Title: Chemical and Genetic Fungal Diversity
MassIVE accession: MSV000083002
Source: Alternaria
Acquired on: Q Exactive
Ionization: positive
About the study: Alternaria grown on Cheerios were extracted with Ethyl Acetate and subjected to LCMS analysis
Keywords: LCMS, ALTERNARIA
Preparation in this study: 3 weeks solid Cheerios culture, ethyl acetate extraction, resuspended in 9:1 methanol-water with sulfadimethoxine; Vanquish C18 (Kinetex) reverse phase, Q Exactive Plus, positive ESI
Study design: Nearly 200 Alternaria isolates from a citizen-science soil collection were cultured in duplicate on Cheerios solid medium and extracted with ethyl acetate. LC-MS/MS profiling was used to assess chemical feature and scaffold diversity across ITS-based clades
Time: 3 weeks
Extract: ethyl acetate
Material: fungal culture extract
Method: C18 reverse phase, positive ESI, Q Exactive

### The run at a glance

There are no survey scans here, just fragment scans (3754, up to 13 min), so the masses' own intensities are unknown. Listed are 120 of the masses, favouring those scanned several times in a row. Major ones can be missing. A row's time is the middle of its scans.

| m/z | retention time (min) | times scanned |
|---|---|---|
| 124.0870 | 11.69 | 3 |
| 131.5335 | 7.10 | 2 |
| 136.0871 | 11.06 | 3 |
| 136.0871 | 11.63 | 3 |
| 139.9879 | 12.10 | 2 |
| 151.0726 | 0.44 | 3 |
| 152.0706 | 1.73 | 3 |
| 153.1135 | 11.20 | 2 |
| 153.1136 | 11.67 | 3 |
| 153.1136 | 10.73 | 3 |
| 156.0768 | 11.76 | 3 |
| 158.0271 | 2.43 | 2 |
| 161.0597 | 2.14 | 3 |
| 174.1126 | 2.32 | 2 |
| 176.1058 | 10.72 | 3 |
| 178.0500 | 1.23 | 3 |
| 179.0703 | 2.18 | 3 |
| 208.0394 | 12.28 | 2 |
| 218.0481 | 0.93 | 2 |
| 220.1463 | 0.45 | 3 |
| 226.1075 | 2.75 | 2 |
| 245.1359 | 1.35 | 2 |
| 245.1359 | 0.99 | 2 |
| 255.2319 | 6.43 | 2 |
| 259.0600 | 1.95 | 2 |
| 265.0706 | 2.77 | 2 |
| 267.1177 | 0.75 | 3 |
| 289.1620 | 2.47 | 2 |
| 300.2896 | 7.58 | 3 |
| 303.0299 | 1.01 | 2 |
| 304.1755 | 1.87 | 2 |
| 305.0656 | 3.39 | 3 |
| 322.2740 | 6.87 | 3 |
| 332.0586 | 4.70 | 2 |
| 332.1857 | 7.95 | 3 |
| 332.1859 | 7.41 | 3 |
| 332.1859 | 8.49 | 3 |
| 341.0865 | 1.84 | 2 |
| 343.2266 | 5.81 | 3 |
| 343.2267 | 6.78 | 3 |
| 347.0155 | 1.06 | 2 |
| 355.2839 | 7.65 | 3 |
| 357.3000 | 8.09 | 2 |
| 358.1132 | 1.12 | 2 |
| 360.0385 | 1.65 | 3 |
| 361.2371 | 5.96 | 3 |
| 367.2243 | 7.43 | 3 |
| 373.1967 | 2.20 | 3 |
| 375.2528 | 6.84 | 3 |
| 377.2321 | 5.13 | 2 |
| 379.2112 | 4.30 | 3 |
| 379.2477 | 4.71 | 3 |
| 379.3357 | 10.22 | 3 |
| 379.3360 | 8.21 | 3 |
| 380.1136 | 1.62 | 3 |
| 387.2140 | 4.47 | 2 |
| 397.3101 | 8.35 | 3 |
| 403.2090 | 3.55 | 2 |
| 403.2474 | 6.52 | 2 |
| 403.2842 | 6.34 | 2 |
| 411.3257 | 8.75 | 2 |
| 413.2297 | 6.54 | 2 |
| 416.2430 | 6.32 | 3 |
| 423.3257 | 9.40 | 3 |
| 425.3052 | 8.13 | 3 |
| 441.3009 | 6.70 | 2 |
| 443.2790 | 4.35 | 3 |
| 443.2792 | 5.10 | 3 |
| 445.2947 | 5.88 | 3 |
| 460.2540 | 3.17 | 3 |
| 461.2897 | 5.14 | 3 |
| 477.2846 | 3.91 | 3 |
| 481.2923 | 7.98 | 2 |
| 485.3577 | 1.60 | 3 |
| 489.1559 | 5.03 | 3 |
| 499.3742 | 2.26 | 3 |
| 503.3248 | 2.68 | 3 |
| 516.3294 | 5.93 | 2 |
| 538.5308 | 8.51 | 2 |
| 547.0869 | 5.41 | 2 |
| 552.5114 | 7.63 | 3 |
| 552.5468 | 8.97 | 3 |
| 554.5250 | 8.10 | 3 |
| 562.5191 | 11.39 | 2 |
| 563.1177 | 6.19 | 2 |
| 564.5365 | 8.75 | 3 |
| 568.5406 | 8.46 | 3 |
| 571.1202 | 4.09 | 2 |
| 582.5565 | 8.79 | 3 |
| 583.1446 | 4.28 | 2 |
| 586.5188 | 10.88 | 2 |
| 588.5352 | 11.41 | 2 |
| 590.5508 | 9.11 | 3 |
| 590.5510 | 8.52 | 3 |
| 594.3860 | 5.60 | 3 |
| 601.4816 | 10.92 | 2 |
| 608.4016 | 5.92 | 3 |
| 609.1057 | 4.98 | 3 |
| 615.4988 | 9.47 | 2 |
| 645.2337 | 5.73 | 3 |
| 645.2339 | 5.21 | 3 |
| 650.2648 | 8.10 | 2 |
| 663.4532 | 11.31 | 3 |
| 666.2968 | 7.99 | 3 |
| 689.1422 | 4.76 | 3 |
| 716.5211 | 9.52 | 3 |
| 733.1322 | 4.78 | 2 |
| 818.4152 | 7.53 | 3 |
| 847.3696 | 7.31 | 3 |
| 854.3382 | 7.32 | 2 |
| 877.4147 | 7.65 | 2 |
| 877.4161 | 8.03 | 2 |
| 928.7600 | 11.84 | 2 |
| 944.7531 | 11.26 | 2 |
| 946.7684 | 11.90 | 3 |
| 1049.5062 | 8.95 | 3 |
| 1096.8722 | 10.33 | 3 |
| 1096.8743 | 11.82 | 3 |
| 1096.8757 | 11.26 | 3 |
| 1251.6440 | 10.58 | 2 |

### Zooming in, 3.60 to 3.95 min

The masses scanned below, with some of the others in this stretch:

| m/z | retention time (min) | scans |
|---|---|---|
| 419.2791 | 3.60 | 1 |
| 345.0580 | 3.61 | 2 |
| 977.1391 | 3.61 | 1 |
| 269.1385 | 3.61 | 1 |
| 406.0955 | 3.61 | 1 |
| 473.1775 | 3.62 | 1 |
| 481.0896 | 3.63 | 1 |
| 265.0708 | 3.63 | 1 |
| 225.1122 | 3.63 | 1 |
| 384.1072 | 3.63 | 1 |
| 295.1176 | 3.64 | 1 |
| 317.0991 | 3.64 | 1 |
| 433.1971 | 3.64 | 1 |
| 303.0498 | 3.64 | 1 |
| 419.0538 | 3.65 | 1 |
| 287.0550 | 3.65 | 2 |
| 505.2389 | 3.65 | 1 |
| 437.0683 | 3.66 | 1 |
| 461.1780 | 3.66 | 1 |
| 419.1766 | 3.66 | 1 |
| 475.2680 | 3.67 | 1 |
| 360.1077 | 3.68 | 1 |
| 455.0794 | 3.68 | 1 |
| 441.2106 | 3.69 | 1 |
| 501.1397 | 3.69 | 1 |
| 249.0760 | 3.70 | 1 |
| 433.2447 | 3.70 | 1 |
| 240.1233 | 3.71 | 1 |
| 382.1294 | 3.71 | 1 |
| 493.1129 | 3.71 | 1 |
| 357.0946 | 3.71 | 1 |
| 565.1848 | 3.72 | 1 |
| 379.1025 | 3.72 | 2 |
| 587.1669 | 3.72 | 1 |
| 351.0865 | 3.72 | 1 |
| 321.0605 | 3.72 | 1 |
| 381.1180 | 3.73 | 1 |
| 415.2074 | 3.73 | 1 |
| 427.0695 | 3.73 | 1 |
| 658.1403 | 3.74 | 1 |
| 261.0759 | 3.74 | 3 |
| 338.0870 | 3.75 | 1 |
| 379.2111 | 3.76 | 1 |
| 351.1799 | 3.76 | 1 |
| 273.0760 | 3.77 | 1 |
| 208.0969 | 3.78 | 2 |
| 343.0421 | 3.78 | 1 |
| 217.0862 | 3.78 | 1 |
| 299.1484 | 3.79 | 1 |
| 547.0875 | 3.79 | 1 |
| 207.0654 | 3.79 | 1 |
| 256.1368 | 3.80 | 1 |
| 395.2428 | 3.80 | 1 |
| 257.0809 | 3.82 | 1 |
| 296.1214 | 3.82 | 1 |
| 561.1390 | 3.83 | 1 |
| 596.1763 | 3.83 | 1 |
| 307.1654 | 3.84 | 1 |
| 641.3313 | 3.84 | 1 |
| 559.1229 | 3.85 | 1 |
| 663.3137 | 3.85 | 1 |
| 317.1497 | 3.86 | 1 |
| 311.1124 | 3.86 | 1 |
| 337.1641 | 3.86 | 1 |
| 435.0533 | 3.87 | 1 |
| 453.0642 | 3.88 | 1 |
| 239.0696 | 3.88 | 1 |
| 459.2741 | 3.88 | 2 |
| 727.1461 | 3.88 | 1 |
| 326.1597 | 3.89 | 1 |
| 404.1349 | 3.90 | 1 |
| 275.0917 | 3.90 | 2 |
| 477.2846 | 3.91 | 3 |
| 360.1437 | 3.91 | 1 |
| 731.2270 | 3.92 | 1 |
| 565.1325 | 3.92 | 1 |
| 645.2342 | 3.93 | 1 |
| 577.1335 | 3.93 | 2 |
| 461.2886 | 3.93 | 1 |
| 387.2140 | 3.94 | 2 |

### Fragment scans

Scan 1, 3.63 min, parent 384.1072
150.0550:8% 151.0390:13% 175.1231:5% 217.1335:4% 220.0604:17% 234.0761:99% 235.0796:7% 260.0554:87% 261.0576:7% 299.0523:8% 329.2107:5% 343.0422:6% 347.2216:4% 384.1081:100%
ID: C20H18NO7+; most likely C20H17NO7 as [M+H]+. No structure assigned.
Peaks: 150.0550 C8H8NO2+; 151.0390 C8H7O3+; 220.0604 C11H10NO4+; 234.0761 C12H12NO4+; 260.0554 C13H10NO5+; 384.1081 precursor

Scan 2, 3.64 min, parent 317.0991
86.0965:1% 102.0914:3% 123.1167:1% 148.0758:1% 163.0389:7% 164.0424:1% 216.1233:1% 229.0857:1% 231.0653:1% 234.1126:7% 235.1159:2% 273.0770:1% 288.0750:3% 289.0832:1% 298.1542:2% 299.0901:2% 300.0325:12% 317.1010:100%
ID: Best ion formula, uncertain: C15H18NaO6+. This ion alone may not settle the call.

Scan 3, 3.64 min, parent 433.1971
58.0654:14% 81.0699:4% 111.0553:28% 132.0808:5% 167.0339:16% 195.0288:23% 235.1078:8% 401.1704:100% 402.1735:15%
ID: C22H29N2O7+; most likely C22H28N2O7 as [M+H]+. No structure assigned.
Peaks: 58.0654 C3H8N+; 81.0699 C6H9+; 111.0553 C5H7N2O+; 132.0808 C9H10N+; 167.0339 C8H7O4+; 195.0288 C9H7O5+; 235.1078 C12H15N2O3+; 401.1704 C21H25N2O6+ (CH4O lost)

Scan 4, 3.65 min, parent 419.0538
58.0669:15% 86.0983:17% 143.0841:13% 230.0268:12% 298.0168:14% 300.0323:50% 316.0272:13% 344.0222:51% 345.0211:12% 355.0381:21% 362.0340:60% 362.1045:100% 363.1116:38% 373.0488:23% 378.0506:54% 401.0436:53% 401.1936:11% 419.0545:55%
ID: Neutral losses: H2O to 401.0436, CH2O2 to 373.0488, CH2O2 + H2O to 355.0381, C2H5NO2 to 344.0222.

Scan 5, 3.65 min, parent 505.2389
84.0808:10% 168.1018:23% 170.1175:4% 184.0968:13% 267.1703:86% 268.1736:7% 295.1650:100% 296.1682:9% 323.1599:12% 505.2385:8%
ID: Fragments with one fitting formula: 84.0808 C5H10N+.

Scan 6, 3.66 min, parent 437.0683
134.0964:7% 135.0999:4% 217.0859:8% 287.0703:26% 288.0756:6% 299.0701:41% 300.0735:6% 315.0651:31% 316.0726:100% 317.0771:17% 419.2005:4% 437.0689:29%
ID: Fragments with one fitting formula: 134.0964 C9H12N+. Tentative formulas, best first: C18H18ClN4O5S+ 0.13.

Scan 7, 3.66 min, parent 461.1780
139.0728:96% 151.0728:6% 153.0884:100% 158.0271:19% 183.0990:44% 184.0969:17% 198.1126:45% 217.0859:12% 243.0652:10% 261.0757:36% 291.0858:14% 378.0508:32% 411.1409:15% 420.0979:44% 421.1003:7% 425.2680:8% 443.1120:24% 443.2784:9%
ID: Not annotated.

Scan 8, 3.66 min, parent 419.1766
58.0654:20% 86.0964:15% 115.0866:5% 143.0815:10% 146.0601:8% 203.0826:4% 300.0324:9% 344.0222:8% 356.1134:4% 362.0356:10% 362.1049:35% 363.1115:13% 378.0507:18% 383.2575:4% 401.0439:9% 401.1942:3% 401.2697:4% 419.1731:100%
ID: Fragments with one fitting formula: 143.0815 C6H11N2O2+, 115.0866 C5H11N2O+, 86.0964 C5H12N+, 58.0654 C3H8N+. Possible markers: 86.0964 (leucine or isoleucine immonium).

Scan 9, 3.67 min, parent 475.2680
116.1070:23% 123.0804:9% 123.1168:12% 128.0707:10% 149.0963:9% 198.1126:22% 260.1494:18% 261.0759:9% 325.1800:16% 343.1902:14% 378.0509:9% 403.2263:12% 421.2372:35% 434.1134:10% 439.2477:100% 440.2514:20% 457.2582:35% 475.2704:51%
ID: Best ion formula, uncertain: C27H39O7+.
Peaks: 123.0804 C8H11O+; 123.1168 C9H15+; 149.0963 C10H13O+; 261.0759 C14H13O5+; 325.1800 C21H25O3+; 343.1902 C21H27O4+; 403.2263 C27H31O3+; 421.2372 C27H33O4+ (3 H2O lost); 439.2477 C27H35O5+ (2 H2O lost); 457.2582 C27H37O6+ (H2O lost); 475.2704 precursor

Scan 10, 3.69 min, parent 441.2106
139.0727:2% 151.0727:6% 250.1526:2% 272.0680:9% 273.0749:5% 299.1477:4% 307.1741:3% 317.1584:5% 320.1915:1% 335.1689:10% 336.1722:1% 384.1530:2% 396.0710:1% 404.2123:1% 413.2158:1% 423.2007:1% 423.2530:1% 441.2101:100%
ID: C21H30N4NaO5+; most likely C21H30N4O5 as [M+Na]+. No structure assigned.
Peaks: 139.0727 C6H12NaO2+; 151.0727 C7H12NaO2+; 250.1526 C11H21N3NaO2+; 272.0680 C15H12O5+•; 299.1477 C14H20N4NaO2+; 307.1741 C13H24N4NaO3+; 317.1584 C14H22N4NaO3+; 335.1689 C14H24N4NaO4+; 384.1530 C18H23N3NaO5+ (C3H7N lost); 413.2158 C20H30N4NaO4+ (CO lost); 423.2007 C21H28N4NaO4+ (H2O lost); 441.2101 precursor

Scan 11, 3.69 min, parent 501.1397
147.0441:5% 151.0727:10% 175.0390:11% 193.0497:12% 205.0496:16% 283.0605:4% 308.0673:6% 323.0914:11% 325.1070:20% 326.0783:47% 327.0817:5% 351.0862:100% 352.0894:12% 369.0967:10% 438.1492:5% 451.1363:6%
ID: C25H25O11+; most likely C25H24O11 as [M+H]+. No structure assigned.
Peaks: 147.0441 C9H7O2+; 175.0390 C10H7O3+; 193.0497 C10H9O4+; 205.0496 C11H9O4+; 283.0605 C16H11O5+; 323.0914 C19H15O5+; 325.1070 C19H17O5+; 326.0783 C18H14O6+•; 351.0862 C20H15O6+; 369.0967 C20H17O7+

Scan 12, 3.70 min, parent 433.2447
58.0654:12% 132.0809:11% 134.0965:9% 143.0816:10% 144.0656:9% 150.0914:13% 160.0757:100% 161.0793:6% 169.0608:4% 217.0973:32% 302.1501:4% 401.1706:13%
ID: Best ion formula, uncertain: C22H33N4O5+.
Structure candidates for C22H32N4O5 [M+H]+, most likely first: CC(C)CC1NC(=O)C(C)N(C)C(=O)CNC(=O)C(C(O)c2ccccc2)N(C)C1=O (22%); other (78%)
Peaks: 58.0654 C3H8N+; 132.0809 C9H10N+; 134.0965 C9H12N+; 143.0816 C6H11N2O2+; 144.0656 C6H10NO3+; 150.0914 C9H12NO+; 160.0757 C10H10NO+; 169.0608 C7H9N2O3+; 217.0973 C12H13N2O2+; 302.1501 C16H20N3O3+

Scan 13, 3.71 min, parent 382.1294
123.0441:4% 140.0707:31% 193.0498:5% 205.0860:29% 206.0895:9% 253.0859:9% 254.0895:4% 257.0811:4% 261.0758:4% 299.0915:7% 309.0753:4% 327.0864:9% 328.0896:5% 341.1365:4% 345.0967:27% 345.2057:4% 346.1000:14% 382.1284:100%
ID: Neutral losses: C5H7NO3 to 253.0859. Fragments with one fitting formula: 140.0707 C7H10NO2+, 123.0441 C7H7O2+.

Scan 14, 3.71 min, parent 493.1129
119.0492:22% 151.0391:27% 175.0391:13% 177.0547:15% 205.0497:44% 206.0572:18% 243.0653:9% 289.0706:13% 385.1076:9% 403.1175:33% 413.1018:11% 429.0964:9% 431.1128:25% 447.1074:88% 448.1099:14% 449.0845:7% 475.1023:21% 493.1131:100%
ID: The ion is C26H21O10+.
Peaks: 119.0492 C8H7O+; 151.0391 C8H7O3+; 175.0391 C10H7O3+; 177.0547 C10H9O3+; 205.0497 C11H9O4+; 206.0572 C11H10O4+•; 243.0653 C14H11O4+; 289.0706 C15H13O6+; 385.1076 C24H17O5+; 403.1175 C24H19O6+ (C2H2O4 lost); 413.1018 C25H17O6+ (CH4O4 lost); 429.0964 C25H17O7+ (CH2O2 + H2O lost); 431.1128 C25H19O7+ (CH2O3 lost); 447.1074 C25H19O8+ (CH2O2 lost); 475.1023 C26H19O9+ (H2O lost); 493.1131 precursor

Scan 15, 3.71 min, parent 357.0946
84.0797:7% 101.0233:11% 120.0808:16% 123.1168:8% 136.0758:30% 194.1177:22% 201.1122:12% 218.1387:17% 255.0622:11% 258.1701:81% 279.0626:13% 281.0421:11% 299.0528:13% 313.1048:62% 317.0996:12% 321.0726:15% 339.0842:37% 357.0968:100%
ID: Neutral losses: H2O to 339.0842, 2 H2O to 321.0726, CO2 to 313.1048. Fragments with one fitting formula: 136.0758 C8H10NO+, 123.1168 C9H15+, 120.0808 C8H10N+, 101.0233 C4H5O3+. Possible markers: 136.0758 (tyrosine immonium), 120.0808 (phenylalanine immonium).

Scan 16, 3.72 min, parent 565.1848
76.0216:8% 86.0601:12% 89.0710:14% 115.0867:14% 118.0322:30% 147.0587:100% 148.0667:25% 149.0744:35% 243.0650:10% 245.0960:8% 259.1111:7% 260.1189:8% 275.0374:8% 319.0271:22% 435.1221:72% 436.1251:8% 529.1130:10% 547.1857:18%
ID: Fragments with one fitting formula: 115.0867 C5H11N2O+, 89.0710 C3H9N2O+, 86.0601 C4H8NO+. Tentative formulas, best first: C26H33N2O10S+ 0.22.

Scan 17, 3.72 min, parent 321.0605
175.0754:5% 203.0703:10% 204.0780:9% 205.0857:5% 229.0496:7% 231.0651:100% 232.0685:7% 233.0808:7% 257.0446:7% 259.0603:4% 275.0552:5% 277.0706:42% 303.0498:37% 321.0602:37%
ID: Tentative: alternarian acid (C15H12O8, [M+H]+), COc1cc(O)c(C(=O)O)c(-c2c(C)cc(C(=O)O)oc2=O)c1, or a close isomer. Belongs to Benzene and substituted derivatives.
Peaks: 231.0651 C13H11O4+ (C2H2O4 lost); 257.0446 C14H9O5+ (CH2O2 + H2O lost); 259.0603 C14H11O5+ (CH2O3 lost); 275.0552 C14H11O6+ (CH2O2 lost); 277.0706 C14H13O6+ (CO2 lost); 303.0498 C15H11O7+ (H2O lost); 321.0602 precursor

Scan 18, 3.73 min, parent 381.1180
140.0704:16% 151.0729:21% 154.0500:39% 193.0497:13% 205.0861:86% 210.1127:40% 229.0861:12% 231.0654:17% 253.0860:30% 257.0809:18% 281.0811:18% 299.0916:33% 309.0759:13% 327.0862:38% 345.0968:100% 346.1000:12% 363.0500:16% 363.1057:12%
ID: Best ion formula, uncertain: C18H21O9+.
Structure candidates for C18H20O9 [M+H]+, most likely first: Alternatain D, COc1cc(O)c2c(c1)C1=CC(O)(CC(O)C(=O)O)C(O)CC1(C)OC2=O (38%); other (62%)
Peaks: 193.0497 C10H9O4+; 205.0861 C12H13O3+; 229.0861 C14H13O3+; 231.0654 C13H11O4+; 253.0860 C16H13O3+; 257.0809 C15H13O4+; 281.0811 C17H13O4+; 299.0916 C17H15O5+; 309.0759 C18H13O5+; 327.0862 C18H15O6+ (3 H2O lost); 345.0968 C18H17O7+ (2 H2O lost)

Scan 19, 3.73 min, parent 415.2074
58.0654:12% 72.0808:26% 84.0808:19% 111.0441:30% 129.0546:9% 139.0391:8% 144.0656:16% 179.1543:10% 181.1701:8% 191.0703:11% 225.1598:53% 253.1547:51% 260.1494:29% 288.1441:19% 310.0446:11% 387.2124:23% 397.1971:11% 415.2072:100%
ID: Formula only (level 4): C19H30N2O8, [M+H]+.
Peaks: 58.0654 C3H8N+; 72.0808 C4H10N+; 84.0808 C5H10N+; 111.0441 C6H7O2+; 129.0546 C6H9O3+; 139.0391 C7H7O3+; 144.0656 C6H10NO3+; 179.1543 C11H19N2+; 181.1701 C11H21N2+; 191.0703 C11H11O3+; 225.1598 C12H21N2O2+; 253.1547 C13H21N2O3+; 260.1494 C12H22NO5+; 288.1441 C13H22NO6+; 387.2124 C18H31N2O7+ (CO lost); 397.1971 C19H29N2O7+ (H2O lost); 415.2072 precursor

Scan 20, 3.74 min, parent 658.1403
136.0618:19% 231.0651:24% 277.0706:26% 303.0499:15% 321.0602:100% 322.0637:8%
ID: Appears at about the same time as scan 17, and the two masses fit one molecule, C15H12O8, as [M+H]+ there and [2M+NH4]+ here. The ion is then C30H28NO16+.
Peaks: 231.0651 C13H11O4+; 277.0706 C14H13O6+; 303.0499 C15H11O7+; 321.0602 C15H13O8+

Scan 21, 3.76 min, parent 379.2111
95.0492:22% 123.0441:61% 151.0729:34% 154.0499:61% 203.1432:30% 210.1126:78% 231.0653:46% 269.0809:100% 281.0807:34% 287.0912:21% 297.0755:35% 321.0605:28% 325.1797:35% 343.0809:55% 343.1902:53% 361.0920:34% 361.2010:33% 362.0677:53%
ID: Neutral losses: H2O to 361.2010, 2 H2O to 343.1902, 3 H2O to 325.1797. Fragments with one fitting formula: 154.0499 C7H8NO3+, 123.0441 C7H7O2+, 95.0492 C6H7O+.

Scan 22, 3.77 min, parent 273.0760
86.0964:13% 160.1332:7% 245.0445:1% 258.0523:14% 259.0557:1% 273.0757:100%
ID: Fragments with one fitting formula: 86.0964 C5H12N+. Possible markers: 86.0964 (leucine or isoleucine immonium).

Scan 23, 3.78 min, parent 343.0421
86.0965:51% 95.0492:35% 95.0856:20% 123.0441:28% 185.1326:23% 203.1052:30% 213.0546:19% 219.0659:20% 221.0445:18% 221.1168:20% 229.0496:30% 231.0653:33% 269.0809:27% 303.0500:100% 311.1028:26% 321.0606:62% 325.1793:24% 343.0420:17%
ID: Appears at about the same time as scan 17, and together they fit one molecule, C15H12O8, as [M+H]+ there and [M+Na]+ here. Going by this scan only: Fragments with one fitting formula: 123.0441 C7H7O2+, 95.0856 C7H11+, 95.0492 C6H7O+, 86.0965 C5H12N+. Possible markers: 86.0965 (leucine or isoleucine immonium).

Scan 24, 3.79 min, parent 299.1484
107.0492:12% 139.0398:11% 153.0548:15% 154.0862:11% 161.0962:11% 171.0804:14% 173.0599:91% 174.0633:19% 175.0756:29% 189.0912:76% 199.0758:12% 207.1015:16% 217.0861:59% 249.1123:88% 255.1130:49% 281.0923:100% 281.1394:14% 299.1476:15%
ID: Best ion formula, uncertain: C15H23O6+. This ion alone may not settle the call.
Peaks: 107.0492 C7H7O+; 139.0398 C7H7O3+; 153.0548 C8H9O3+; 161.0962 C11H13O+; 171.0804 C12H11O+; 189.0912 C12H13O2+; 199.0758 C13H11O2+; 207.1015 C12H15O3+ (C3H8O3 lost); 217.0861 C13H13O3+; 249.1123 C14H17O4+; 281.1394 C15H21O5+ (H2O lost); 299.1476 precursor

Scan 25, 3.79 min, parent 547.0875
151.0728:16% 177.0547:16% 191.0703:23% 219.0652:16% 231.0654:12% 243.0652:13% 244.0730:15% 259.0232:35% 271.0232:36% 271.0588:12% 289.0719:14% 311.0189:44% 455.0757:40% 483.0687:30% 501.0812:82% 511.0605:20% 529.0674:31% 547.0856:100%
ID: Neutral losses: CH2O2 to 501.0812.

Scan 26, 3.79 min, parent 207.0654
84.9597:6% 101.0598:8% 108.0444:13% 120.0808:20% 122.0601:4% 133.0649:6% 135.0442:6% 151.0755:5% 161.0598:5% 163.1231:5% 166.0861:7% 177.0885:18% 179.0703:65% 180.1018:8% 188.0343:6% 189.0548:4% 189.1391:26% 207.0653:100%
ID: Neutral losses: CO to 179.0703. Fragments with one fitting formula: 151.0755 C9H11O2+, 101.0598 C5H9O2+.

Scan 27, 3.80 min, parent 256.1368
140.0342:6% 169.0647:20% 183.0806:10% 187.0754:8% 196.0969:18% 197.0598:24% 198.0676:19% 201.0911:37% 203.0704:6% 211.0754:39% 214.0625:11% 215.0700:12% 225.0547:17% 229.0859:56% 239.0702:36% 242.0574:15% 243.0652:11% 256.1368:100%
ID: Unknown.

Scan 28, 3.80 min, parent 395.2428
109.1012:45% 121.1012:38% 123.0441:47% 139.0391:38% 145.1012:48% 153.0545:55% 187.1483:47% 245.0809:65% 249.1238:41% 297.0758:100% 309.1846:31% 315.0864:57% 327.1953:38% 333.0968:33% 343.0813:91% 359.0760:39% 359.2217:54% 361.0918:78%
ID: C22H35O6+; most likely C22H34O6 as [M+H]+. No structure assigned. Class: Prenol lipids. A better scan would help confirm this.
Peaks: 109.1012 C8H13+; 121.1012 C9H13+; 123.0441 C7H7O2+; 139.0391 C7H7O3+; 145.1012 C11H13+; 153.0545 C8H9O3+; 187.1483 C14H19+; 309.1846 C21H25O2+; 327.1953 C21H27O3+; 359.2217 C22H31O4+ (2 H2O lost)

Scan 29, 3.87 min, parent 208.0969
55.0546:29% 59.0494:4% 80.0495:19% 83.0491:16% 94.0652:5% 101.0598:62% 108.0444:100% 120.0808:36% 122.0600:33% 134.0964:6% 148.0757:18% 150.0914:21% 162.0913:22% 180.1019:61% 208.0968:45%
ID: The ion is C11H14NO3+.
Structure candidates, most likely first: 5-[2-formyl-5-(hydroxymethyl)pyrrol-1-yl]pentanoic acid, O=Cc1ccc(CO)n1CCCCC(=O)O as [M+H-H2O]+ (in silico) (6%); CC(C)C1C(=O)OCc2ccc(C=O)n21 as [M+H]+ (6%); CC(CC(=O)O)Cn1c(C=O)ccc1CO as [M+H-H2O]+ (in silico) (3%); other (85%)
Peaks: 55.0546 C4H7+; 59.0494 C3H7O+; 80.0495 C5H6N+; 83.0491 C5H7O+; 94.0652 C6H8N+; 101.0598 C5H9O2+; 108.0444 C6H6NO+; 120.0808 C8H10N+ (C3H4O3 lost); 122.0600 C7H8NO+ (C4H6O2 lost); 134.0964 C9H12N+ (C2H2O3 lost); 148.0757 C9H10NO+ (C2H4O2 lost); 150.0914 C9H12NO+ (C2H2O2 lost); 162.0913 C10H12NO+ (CH2O2 lost); 180.1019 C10H14NO2+ (CO lost); 208.0968 precursor

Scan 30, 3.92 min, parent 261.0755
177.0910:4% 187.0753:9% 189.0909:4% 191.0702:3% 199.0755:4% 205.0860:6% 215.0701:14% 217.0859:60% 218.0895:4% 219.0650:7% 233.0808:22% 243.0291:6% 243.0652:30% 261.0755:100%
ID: The ion is C14H13O5+.
Peaks: 177.0910 C11H13O2+ (C3O3 lost); 187.0753 C12H11O2+ (C2H2O3 lost); 189.0909 C12H13O2+ (C2O3 lost); 191.0702 C11H11O3+ (C3H2O2 lost); 199.0755 C13H11O2+ (CH2O3 lost); 205.0860 C12H13O3+ (C2O2 lost); 215.0701 C13H11O3+ (CH2O2 lost); 217.0859 C13H13O3+ (CO2 lost); 219.0650 C12H11O4+ (C2H2O lost); 233.0808 C13H13O4+ (CO lost); 243.0652 C14H11O4+ (H2O lost); 261.0755 precursor

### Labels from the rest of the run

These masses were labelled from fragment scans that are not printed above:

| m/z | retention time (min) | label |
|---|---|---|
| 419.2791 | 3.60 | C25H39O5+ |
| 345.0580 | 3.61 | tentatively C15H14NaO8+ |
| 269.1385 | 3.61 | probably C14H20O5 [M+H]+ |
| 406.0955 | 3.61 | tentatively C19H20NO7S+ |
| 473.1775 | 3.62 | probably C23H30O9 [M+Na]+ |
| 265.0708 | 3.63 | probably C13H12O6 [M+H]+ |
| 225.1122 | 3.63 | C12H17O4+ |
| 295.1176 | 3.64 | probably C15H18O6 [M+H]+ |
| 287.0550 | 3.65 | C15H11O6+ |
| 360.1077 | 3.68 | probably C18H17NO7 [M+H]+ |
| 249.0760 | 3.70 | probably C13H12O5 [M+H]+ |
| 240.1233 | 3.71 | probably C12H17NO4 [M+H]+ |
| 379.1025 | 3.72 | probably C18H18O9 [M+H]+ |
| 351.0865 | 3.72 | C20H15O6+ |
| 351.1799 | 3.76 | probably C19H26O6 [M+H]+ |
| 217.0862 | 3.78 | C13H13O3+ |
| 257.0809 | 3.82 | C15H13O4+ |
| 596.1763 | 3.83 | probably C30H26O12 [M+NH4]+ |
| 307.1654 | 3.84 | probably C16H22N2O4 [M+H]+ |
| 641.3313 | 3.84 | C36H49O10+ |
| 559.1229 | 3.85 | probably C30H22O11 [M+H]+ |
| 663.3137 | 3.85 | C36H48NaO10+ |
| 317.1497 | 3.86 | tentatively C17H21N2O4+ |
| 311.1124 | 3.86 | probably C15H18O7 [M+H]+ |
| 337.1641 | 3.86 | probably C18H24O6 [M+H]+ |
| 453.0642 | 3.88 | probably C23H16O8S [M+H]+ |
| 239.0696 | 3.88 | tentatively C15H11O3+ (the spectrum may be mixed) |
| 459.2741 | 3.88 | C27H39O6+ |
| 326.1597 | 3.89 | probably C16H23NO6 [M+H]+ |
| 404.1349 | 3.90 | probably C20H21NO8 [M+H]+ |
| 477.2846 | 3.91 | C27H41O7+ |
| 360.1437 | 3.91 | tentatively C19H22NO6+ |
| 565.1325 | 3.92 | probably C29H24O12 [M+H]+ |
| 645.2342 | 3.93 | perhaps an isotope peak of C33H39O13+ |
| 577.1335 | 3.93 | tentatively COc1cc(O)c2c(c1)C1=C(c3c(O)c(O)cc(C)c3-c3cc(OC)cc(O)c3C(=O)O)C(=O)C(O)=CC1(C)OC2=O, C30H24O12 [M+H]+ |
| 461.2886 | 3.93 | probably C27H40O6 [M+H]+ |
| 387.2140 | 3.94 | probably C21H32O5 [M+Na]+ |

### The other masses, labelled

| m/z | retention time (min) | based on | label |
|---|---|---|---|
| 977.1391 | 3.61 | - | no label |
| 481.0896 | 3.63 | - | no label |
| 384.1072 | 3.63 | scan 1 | probably C20H17NO7 [M+H]+ |
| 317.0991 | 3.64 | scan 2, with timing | probably [M+Na]+ of the molecule that gives 295.1176 (C15H18O6) |
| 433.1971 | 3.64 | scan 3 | probably C22H28N2O7 [M+H]+ |
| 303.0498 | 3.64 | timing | probably [M+H-H2O]+ of the molecule that gives 321.0605 (tentatively alternarian acid or an isomer) |
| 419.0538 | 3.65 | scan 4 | no label |
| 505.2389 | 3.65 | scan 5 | no label |
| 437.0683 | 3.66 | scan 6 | no label |
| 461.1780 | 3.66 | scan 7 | no label |
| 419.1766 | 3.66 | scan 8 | no label |
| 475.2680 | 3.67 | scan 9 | tentatively C27H39O7+ |
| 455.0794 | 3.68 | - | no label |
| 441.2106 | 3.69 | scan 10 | probably C21H30N4O5 [M+Na]+ |
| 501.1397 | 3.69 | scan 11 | probably C25H24O11 [M+H]+ |
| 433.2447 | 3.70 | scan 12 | tentatively C22H33N4O5+ |
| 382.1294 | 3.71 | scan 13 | no label |
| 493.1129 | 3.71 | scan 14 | C26H21O10+ |
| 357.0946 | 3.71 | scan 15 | no label |
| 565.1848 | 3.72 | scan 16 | no label |
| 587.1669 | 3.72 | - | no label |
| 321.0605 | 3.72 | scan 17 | tentatively alternarian acid or an isomer, C15H12O8 [M+H]+ |
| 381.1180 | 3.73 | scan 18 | tentatively C18H21O9+ |
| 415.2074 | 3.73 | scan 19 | probably C19H30N2O8 [M+H]+ |
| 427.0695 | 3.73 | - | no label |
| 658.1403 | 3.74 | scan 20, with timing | probably [2M+NH4]+ of the molecule that gives 321.0605 (tentatively alternarian acid or an isomer) |
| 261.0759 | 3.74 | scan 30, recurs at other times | C14H13O5+ (perhaps background, or a peak's tail) |
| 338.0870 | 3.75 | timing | probably [M+NH4]+ of the molecule that gives 321.0605 (tentatively alternarian acid or an isomer) |
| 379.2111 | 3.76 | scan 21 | no label |
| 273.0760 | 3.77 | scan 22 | no label |
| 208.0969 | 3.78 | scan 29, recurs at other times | C11H14NO3+ (perhaps background, or a peak's tail) |
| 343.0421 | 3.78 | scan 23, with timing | probably [M+Na]+ of the molecule that gives 321.0605 (tentatively alternarian acid or an isomer) |
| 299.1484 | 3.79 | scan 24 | tentatively C15H23O6+ |
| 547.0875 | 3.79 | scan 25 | no label |
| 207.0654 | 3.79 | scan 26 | no label |
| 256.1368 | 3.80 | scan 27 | no label |
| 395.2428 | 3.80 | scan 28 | probably C22H34O6 [M+H]+ |
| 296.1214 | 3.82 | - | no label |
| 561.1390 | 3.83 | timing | probably [M+H-H2O]+ of the molecule that gives 596.1763 (C30H26O12) |
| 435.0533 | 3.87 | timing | probably [M+H-H2O]+ of the molecule that gives 453.0642 (C23H16O8S) |
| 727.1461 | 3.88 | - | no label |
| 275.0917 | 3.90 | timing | probably [M+H-2H2O]+ of the molecule that gives 311.1124 (C15H18O7) |
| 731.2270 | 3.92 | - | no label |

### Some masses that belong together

- At 3.64 min, 2 masses probably come from one molecule, C15H18O6: 295.1176 [M+H]+ and 317.0991 [M+Na]+.
- At 3.72 min, 5 masses probably come from one molecule, tentatively alternarian acid or an isomer (C15H12O8): 321.0605 [M+H]+, 343.0421 [M+Na]+, 338.0870 [M+NH4]+, 303.0498 [M+H-H2O]+ and 658.1403 [2M+NH4]+.
- At 3.83 min, 2 masses probably come from one molecule, C30H26O12: 596.1763 [M+NH4]+ and 561.1390 [M+H-H2O]+.
- At 3.86 min, 2 masses probably come from one molecule, C15H18O7: 311.1124 [M+H]+ and 275.0917 [M+H-2H2O]+.
- At 3.88 min, 2 masses probably come from one molecule, C23H16O8S: 453.0642 [M+H]+ and 435.0533 [M+H-H2O]+.